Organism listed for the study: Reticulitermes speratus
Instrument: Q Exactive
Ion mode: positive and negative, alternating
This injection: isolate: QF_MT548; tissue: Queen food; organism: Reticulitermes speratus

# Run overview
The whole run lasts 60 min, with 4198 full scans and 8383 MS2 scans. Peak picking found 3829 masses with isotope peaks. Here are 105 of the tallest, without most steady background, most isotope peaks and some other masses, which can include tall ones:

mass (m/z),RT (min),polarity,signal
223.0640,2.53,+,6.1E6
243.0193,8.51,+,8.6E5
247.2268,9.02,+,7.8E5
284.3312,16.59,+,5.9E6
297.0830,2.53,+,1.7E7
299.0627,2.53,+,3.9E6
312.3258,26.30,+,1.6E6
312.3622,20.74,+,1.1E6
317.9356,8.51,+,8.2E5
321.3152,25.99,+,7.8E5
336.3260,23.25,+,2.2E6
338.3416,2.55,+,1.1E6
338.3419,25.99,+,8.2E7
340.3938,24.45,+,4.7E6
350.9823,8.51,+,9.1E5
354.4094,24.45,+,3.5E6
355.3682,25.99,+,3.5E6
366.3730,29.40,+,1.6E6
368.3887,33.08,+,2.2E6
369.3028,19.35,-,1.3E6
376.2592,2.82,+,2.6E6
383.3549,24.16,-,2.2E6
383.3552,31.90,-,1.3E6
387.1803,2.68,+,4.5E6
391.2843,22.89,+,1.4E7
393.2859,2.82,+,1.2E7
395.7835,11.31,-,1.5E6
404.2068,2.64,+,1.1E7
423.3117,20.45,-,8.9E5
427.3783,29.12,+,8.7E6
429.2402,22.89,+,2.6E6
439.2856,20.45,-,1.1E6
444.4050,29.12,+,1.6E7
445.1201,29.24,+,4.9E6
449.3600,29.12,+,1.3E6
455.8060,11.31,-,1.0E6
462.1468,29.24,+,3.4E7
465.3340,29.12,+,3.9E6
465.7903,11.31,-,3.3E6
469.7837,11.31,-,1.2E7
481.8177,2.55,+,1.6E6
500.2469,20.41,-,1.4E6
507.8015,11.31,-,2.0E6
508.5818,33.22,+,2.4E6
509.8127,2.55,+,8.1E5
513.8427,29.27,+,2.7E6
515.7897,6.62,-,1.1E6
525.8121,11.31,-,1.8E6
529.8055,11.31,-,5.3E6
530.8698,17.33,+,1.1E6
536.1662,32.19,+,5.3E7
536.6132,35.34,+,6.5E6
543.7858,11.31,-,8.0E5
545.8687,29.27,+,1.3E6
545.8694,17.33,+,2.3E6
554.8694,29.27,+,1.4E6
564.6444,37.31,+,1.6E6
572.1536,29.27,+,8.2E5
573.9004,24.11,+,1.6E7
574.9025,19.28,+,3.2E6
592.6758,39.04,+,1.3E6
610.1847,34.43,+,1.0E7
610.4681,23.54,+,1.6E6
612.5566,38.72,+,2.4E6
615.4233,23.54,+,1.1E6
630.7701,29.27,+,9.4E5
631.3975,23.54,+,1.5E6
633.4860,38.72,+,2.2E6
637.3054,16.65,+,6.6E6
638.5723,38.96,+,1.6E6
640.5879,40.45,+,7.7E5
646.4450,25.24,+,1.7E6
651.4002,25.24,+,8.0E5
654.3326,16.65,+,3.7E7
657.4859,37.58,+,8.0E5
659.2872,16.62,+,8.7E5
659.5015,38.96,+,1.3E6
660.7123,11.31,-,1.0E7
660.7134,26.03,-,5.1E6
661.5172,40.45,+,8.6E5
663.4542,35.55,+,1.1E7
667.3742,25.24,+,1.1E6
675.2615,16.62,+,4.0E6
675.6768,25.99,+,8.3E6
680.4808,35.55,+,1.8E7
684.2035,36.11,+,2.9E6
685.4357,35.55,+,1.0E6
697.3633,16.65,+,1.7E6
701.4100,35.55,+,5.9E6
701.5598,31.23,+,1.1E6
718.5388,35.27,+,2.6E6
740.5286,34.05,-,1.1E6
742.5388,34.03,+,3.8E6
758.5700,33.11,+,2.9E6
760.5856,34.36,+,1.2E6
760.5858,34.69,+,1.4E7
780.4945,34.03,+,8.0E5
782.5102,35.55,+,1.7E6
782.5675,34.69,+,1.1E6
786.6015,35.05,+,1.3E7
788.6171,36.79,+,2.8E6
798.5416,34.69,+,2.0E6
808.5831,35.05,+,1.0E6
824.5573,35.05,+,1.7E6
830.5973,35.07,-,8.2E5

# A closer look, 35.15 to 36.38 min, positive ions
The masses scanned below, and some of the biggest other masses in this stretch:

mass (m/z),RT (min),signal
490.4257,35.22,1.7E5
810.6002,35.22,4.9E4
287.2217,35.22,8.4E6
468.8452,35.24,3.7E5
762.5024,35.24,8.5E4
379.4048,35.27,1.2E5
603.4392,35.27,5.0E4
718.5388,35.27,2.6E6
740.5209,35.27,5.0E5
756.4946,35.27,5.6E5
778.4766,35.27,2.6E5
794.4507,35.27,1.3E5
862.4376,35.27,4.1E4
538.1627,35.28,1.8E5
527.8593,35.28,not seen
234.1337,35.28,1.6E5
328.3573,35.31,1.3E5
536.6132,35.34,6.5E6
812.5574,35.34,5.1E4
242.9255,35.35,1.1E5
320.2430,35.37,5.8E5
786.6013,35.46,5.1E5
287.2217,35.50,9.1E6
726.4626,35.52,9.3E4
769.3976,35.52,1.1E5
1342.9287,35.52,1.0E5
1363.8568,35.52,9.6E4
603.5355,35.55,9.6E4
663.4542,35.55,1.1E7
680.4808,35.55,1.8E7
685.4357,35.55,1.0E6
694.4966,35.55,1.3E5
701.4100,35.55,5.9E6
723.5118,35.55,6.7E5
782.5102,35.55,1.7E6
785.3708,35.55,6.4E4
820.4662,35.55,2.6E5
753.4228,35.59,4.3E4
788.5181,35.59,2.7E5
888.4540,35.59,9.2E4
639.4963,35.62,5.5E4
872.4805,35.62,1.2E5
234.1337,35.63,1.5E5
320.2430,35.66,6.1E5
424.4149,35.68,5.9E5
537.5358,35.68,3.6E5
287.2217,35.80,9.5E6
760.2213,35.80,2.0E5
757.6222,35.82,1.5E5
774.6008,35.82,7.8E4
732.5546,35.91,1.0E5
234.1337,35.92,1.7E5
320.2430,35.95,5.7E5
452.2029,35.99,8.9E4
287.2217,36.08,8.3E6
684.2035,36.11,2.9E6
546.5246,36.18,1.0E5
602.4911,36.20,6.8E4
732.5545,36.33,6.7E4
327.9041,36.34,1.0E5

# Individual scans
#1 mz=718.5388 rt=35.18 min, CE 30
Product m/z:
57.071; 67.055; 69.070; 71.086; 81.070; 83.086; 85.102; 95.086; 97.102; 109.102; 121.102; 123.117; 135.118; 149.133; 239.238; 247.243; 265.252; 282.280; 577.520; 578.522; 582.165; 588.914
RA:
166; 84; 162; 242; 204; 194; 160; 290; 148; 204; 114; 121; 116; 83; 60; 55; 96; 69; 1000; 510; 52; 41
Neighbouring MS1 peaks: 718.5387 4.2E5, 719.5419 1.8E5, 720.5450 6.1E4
[M+H]+ of PE 34:1, C39H76NO8P (rule-based lipid annotation). Sum composition; the individual chains are not resolved.
Fragment ions:
- 57.071: C4H9+
- 67.055: C5H7+
- 69.070: C5H9+
- 71.086: C5H11+
- 81.070: C6H9+
- 83.086: C6H11+
- 85.102: C6H13+
- 95.086: C7H11+
- 97.102: C7H13+
- 109.102: C8H13+
- 121.102: C9H13+
- 123.117: C9H15+
- 135.118: C10H15+
- 149.133: C11H17+
- 239.238: C16H31O+
- 247.243: C18H31+
- 282.280: C18H36NO+
- 577.520: C37H69O4+

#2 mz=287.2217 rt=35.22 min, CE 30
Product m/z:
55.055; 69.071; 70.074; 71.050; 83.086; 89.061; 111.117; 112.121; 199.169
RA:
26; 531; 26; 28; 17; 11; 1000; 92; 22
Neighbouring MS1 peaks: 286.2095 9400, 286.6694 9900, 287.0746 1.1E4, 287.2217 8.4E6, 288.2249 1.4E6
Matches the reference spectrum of 2,2,4-Trimethyl-1,3-pentadienol diisobutyrate. Formula C16H30O4, ion [M+H]+, structure CC(C)C(=O)OCC(C)(C)C(OC(=O)C(C)C)C(C)C. Compound class: Organic acids and derivatives / Carboxylic acids and derivatives.
Fragment ions:
- 55.055: C4H7+
- 69.071: C5H9+
- 71.050: C4H7O+
- 111.117: C8H15+

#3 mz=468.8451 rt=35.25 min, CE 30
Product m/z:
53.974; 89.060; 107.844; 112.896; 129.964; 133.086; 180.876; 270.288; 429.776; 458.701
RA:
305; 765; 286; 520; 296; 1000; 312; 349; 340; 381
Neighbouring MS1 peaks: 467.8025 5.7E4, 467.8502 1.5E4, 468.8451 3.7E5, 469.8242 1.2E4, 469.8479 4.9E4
Likely inorganic or metal-containing ion. (p = 0.65)

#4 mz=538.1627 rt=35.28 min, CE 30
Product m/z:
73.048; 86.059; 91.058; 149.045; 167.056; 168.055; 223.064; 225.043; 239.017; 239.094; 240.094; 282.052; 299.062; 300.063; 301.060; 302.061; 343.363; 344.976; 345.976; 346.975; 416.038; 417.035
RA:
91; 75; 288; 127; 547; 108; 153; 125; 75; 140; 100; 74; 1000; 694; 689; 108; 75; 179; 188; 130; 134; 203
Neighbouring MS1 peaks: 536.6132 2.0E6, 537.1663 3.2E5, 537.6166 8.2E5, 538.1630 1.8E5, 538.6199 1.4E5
Likely siloxane background ion. (p = 0.95) The spectrum may be mixed.

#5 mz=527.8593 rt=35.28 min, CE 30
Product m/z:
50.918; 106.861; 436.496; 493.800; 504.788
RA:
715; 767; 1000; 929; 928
Likely inorganic or metal-containing ion. (p = 0.65)

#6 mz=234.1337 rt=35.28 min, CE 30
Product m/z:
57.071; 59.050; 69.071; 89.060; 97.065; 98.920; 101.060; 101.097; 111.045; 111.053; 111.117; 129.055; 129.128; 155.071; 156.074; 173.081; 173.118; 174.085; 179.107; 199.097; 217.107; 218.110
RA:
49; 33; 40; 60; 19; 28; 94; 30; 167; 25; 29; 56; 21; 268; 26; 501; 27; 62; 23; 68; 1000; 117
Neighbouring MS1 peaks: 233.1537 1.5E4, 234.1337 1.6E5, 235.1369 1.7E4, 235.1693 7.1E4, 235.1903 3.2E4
The ion is C10H20NO5+. (p = 1.00).
Fragment ions:
- 57.071: C4H9+
- 89.060: C4H9O2+
- 101.060: C5H9O2+
- 111.045: C6H7O2+
- 129.055: C6H9O3+
- 155.071: C8H11O3+
- 173.081: C8H13O4+ (loss of C2H7NO)
- 199.097: C10H15O4+ (loss of H2O + NH3)
- 217.107: C10H17O5+ (loss of NH3)

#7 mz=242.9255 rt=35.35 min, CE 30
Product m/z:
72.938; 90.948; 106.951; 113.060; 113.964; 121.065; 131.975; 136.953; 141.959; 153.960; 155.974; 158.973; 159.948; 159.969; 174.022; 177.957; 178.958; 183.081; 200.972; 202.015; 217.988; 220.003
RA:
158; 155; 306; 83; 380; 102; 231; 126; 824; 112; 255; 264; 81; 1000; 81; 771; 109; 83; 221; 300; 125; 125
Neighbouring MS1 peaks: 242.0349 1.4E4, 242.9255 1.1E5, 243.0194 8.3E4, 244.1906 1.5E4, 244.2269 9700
Likely inorganic or metal-containing ion. (p = 0.80)

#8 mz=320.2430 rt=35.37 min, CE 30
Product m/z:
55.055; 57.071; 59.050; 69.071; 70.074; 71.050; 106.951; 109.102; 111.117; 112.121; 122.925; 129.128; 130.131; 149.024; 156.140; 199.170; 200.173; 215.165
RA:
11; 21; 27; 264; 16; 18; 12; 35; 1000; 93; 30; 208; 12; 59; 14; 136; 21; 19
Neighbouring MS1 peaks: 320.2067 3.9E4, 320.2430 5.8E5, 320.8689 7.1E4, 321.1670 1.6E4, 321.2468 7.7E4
Likely formula C16H30O5 ([M+NH4]+, ion C16H34NO5+). (p = 0.96).
Fragment ions:
- 69.071: C5H9+
- 111.117: C8H15+
- 129.128: C8H17O+
- 199.170: C12H23O2+

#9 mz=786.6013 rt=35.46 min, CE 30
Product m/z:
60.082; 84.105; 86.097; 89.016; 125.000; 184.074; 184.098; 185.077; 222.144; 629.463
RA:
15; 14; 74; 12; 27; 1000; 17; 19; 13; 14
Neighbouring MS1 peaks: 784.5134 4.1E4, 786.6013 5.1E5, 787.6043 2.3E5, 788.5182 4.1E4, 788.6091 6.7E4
PC 36:2, C44H84NO8P, [M+H]+; phosphatidylcholine by its class-specific fragments. Sum composition; the individual chains are not resolved.
Fragment ions:
- 86.097: C5H12N+
- 184.074: C5H15NO4P+

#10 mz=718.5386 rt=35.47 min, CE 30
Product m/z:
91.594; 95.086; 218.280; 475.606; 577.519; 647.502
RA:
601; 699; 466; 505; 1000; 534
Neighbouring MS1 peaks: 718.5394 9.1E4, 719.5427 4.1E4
The ion is C39H77NO8P+. (p = 0.99). Likely class: Glycerophospholipids.
Fragment ions:
- 95.086: C7H11+
- 577.519: C37H69O4+
- 647.502: C36H72O7P+ (loss of C3H5NO)

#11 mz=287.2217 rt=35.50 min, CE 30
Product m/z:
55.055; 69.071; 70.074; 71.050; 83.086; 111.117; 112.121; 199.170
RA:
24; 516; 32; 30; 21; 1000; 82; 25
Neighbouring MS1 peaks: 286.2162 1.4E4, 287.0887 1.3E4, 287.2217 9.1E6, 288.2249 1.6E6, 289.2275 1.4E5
Best structure, with high confidence: 2,2,4-Trimethyl-1,3-pentadienol diisobutyrate, CC(C)C(=O)OCC(C)(C)C(OC(=O)C(C)C)C(C)C (C16H30O4, [M+H]+). (p = 0.93). Likely class: Carboxylic acids and derivatives.
Fragment ions:
- 69.071: C5H9+
- 111.117: C8H15+
Chance of each structure for C16H30O4 [M+H]+:
- 2,2,4-Trimethyl-1,3-pentadienol diisobutyrate, CC(C)C(=O)OCC(C)(C)C(OC(=O)C(C)C)C(C)C: 93%
- something else: 7%

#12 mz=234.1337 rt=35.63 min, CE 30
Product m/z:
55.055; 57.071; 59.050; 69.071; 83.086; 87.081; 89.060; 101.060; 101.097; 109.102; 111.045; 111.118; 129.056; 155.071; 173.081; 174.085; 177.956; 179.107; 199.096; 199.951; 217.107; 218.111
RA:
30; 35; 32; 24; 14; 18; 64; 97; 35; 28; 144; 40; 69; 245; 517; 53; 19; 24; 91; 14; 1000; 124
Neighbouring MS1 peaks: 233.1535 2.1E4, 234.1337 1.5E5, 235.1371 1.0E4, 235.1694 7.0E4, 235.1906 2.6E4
The ion is C10H20NO5+. (p = 1.00).
Fragment ions:
- 89.060: C4H9O2+
- 101.060: C5H9O2+
- 111.045: C6H7O2+
- 111.118: C8H15+
- 129.056: C6H9O3+
- 155.071: C8H11O3+
- 173.081: C8H13O4+ (loss of C2H7NO)
- 199.096: C10H15O4+ (loss of H2O + NH3)
- 217.107: C10H17O5+ (loss of NH3)

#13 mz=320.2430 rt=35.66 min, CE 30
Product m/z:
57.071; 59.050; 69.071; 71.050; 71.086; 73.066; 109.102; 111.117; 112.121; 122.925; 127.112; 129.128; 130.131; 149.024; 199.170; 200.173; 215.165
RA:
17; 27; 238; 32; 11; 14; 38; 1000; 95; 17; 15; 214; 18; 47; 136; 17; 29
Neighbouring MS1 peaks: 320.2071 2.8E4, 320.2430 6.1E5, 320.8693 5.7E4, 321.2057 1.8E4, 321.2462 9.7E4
Likely formula C16H30O5 ([M+NH4]+, ion C16H34NO5+). (p = 0.96).
Fragment ions:
- 69.071: C5H9+
- 111.117: C8H15+
- 129.128: C8H17O+
- 199.170: C12H23O2+

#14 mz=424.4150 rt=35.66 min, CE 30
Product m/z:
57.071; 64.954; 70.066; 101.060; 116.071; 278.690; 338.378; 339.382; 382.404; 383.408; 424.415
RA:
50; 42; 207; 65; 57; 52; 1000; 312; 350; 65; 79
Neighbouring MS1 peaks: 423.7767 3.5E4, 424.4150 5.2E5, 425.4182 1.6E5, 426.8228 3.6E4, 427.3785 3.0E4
Best ion formula, uncertain: C27H54NO2+.

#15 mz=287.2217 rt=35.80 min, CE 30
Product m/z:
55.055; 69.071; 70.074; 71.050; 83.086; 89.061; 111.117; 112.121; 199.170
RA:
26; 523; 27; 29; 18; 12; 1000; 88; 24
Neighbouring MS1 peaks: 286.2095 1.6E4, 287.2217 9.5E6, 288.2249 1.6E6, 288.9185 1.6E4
2,2,4-Trimethyl-1,3-pentadienol diisobutyrate, C16H30O4, [M+H]+, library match (level 2). SMILES C(=O)(OC(C(C)C)C(C)(C)COC(=O)C(C)C)C(C)C. Class: Organic acids and derivatives > Carboxylic acids and derivatives.
Fragment ions:
- 55.055: C4H7+
- 69.071: C5H9+
- 71.050: C4H7O+
- 111.117: C8H15+

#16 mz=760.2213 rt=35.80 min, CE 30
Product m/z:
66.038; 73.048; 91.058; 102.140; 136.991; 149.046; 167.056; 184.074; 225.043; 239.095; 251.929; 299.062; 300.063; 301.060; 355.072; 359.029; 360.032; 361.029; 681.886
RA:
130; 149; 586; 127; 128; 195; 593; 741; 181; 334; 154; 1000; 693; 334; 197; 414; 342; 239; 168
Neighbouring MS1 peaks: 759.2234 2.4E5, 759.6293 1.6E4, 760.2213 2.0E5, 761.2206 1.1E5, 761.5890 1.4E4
Likely siloxane background ion. (p = 0.95)

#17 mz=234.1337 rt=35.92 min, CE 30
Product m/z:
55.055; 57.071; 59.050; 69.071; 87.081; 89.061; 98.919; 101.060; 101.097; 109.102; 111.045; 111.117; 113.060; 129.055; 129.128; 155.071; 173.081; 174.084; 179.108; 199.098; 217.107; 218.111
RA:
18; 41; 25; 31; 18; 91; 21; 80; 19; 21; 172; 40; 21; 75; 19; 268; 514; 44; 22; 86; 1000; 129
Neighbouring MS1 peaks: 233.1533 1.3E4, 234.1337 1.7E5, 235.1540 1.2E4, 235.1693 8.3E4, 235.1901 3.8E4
The ion is C10H20NO5+. (p = 1.00).
Fragment ions:
- 57.071: C4H9+
- 89.061: C4H9O2+
- 101.060: C5H9O2+
- 111.045: C6H7O2+
- 129.055: C6H9O3+
- 155.071: C8H11O3+
- 173.081: C8H13O4+ (loss of C2H7NO)
- 199.098: C10H15O4+ (loss of H2O + NH3)
- 217.107: C10H17O5+ (loss of NH3)

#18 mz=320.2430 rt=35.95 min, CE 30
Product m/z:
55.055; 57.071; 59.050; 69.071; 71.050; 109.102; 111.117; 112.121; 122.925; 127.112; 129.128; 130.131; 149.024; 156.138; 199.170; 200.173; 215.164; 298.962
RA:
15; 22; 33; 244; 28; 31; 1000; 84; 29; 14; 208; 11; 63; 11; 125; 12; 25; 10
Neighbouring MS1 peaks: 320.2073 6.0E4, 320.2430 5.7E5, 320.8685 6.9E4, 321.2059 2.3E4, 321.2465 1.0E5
Likely formula C16H30O5 ([M+NH4]+, ion C16H34NO5+). (p = 0.95).
Fragment ions:
- 69.071: C5H9+
- 111.117: C8H15+
- 129.128: C8H17O+
- 199.170: C12H23O2+

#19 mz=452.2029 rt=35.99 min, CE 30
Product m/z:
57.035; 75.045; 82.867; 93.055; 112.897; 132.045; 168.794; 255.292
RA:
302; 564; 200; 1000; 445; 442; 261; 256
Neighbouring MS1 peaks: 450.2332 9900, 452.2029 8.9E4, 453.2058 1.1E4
Likely formula C21H26N2O8 ([M+NH4]+, ion C21H30N3O8+). (p = 0.88). Likely class: Benzene and substituted derivatives. A better scan would help confirm this.
Fragment ions:
- 75.045: C3H7O2+
- 93.055: C3H9O3+
- 132.045: C8H6NO+
Chance of each structure for C21H26N2O8 [M+NH4]+:
- O=C(Nc1ccc(Cc2ccc(NC(=O)OCC(O)CO)cc2)cc1)OCC(O)CO (in silico): 17%
- O=C(Nc1ccc(Cc2ccc(NC(=O)OC(CO)CO)cc2)cc1)OC(CO)CO: 5%
- something else: 78%

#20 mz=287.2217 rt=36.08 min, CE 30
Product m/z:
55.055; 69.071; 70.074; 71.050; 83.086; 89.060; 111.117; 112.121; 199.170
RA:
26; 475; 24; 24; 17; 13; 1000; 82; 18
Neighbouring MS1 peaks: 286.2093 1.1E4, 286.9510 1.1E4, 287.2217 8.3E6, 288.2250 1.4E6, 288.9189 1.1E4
Putatively 2,2,4-Trimethyl-1,3-pentadienol diisobutyrate (C16H30O4, [M+H]+): CC(C)C(=O)OCC(C)(C)C(OC(=O)C(C)C)C(C)C. (Carboxylic acids and derivatives).
Fragment ions:
- 55.055: C4H7+
- 69.071: C5H9+
- 71.050: C4H7O+
- 111.117: C8H15+

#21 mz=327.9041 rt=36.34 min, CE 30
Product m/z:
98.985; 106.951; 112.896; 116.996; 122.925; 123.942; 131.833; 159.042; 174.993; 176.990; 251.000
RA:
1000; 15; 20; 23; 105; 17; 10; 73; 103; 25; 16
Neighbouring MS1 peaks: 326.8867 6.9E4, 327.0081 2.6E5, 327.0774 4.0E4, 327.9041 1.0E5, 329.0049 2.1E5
Likely inorganic or metal-containing ion. (p = 0.80)

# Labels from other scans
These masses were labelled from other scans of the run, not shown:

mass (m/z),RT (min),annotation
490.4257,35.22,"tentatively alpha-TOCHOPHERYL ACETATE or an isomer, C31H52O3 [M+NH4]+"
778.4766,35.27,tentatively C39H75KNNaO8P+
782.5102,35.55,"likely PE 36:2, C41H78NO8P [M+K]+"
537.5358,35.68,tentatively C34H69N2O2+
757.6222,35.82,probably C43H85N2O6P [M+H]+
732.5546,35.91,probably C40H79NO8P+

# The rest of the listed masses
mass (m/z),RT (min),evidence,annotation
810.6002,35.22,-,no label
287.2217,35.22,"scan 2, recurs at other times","putatively 2,2,4-Trimethyl-1,3-pentadienol diisobutyrate, C16H30O4 [M+H]+, usually a lab contaminant (perhaps background, or a peak's tail)"
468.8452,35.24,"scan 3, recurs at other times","probably an inorganic or metal-containing ion (perhaps background, or a peak's tail)"
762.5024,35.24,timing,probably [M+2Na-H]+ of the molecule that gives 718.5388 (PE 34:1)
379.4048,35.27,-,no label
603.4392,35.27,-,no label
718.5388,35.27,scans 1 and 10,"PE 34:1, C39H76NO8P [M+H]+"
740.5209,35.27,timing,probably [M+Na]+ of the molecule that gives 718.5388 (PE 34:1)
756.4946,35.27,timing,probably [M+K]+ of the molecule that gives 718.5388 (PE 34:1)
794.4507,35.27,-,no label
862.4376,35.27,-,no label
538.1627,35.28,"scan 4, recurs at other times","probably a siloxane background ion (perhaps background, or a peak's tail)"
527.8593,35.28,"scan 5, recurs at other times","probably an inorganic or metal-containing ion (not in the survey scan, so doubtful) (perhaps background, or a peak's tail)"
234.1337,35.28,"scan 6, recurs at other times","C10H20NO5+ (perhaps background, or a peak's tail)"
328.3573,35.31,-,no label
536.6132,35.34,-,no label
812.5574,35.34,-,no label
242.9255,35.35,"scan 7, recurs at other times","probably an inorganic or metal-containing ion (perhaps background, or a peak's tail)"
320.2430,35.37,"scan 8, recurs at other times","probably C16H30O5 [M+NH4]+ (perhaps background, or a peak's tail)"
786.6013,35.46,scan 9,"PC 36:2, C44H84NO8P [M+H]+"
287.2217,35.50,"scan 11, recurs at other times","2,2,4-Trimethyl-1,3-pentadienol diisobutyrate, C16H30O4 [M+H]+, usually a lab contaminant (perhaps background, or a peak's tail)"
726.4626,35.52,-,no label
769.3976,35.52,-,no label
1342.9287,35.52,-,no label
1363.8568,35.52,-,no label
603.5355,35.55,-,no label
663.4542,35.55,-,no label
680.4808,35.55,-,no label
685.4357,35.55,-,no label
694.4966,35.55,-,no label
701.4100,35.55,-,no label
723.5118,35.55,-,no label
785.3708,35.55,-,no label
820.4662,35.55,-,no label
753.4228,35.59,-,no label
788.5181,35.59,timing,probably [M+2Na-H]+ of the molecule that gives 782.5102 (likely PE 36:2)
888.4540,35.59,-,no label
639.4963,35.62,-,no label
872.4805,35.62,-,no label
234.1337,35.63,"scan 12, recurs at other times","C10H20NO5+ (perhaps background, or a peak's tail)"
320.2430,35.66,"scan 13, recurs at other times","probably C16H30O5 [M+NH4]+ (perhaps background, or a peak's tail)"
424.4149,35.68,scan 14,tentatively C27H54NO2+
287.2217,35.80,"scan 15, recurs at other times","putatively 2,2,4-Trimethyl-1,3-pentadienol diisobutyrate, C16H30O4 [M+H]+, usually a lab contaminant (perhaps background, or a peak's tail)"
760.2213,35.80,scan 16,probably a siloxane background ion
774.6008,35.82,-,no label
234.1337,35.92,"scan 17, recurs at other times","C10H20NO5+ (perhaps background, or a peak's tail)"
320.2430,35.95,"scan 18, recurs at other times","probably C16H30O5 [M+NH4]+ (perhaps background, or a peak's tail)"
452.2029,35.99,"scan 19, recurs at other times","probably C21H26N2O8 [M+NH4]+ (perhaps background, or a peak's tail)"
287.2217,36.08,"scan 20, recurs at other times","putatively 2,2,4-Trimethyl-1,3-pentadienol diisobutyrate, C16H30O4 [M+H]+, usually a lab contaminant (perhaps background, or a peak's tail)"
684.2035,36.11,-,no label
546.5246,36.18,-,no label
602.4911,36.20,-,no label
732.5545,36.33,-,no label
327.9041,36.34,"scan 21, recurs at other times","probably an inorganic or metal-containing ion (perhaps background, or a peak's tail)"

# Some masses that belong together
- At 35.27 min, 4 masses probably come from one molecule, PE 34:1 (C39H76NO8P): 718.5388 [M+H]+, 740.5209 [M+Na]+, 756.4946 [M+K]+ and 762.5024 [M+2Na-H]+.
- At 35.55 min, 2 masses probably come from one molecule, likely PE 36:2 (C41H78NO8P): 782.5102 [M+K]+ and 788.5181 [M+2Na-H]+.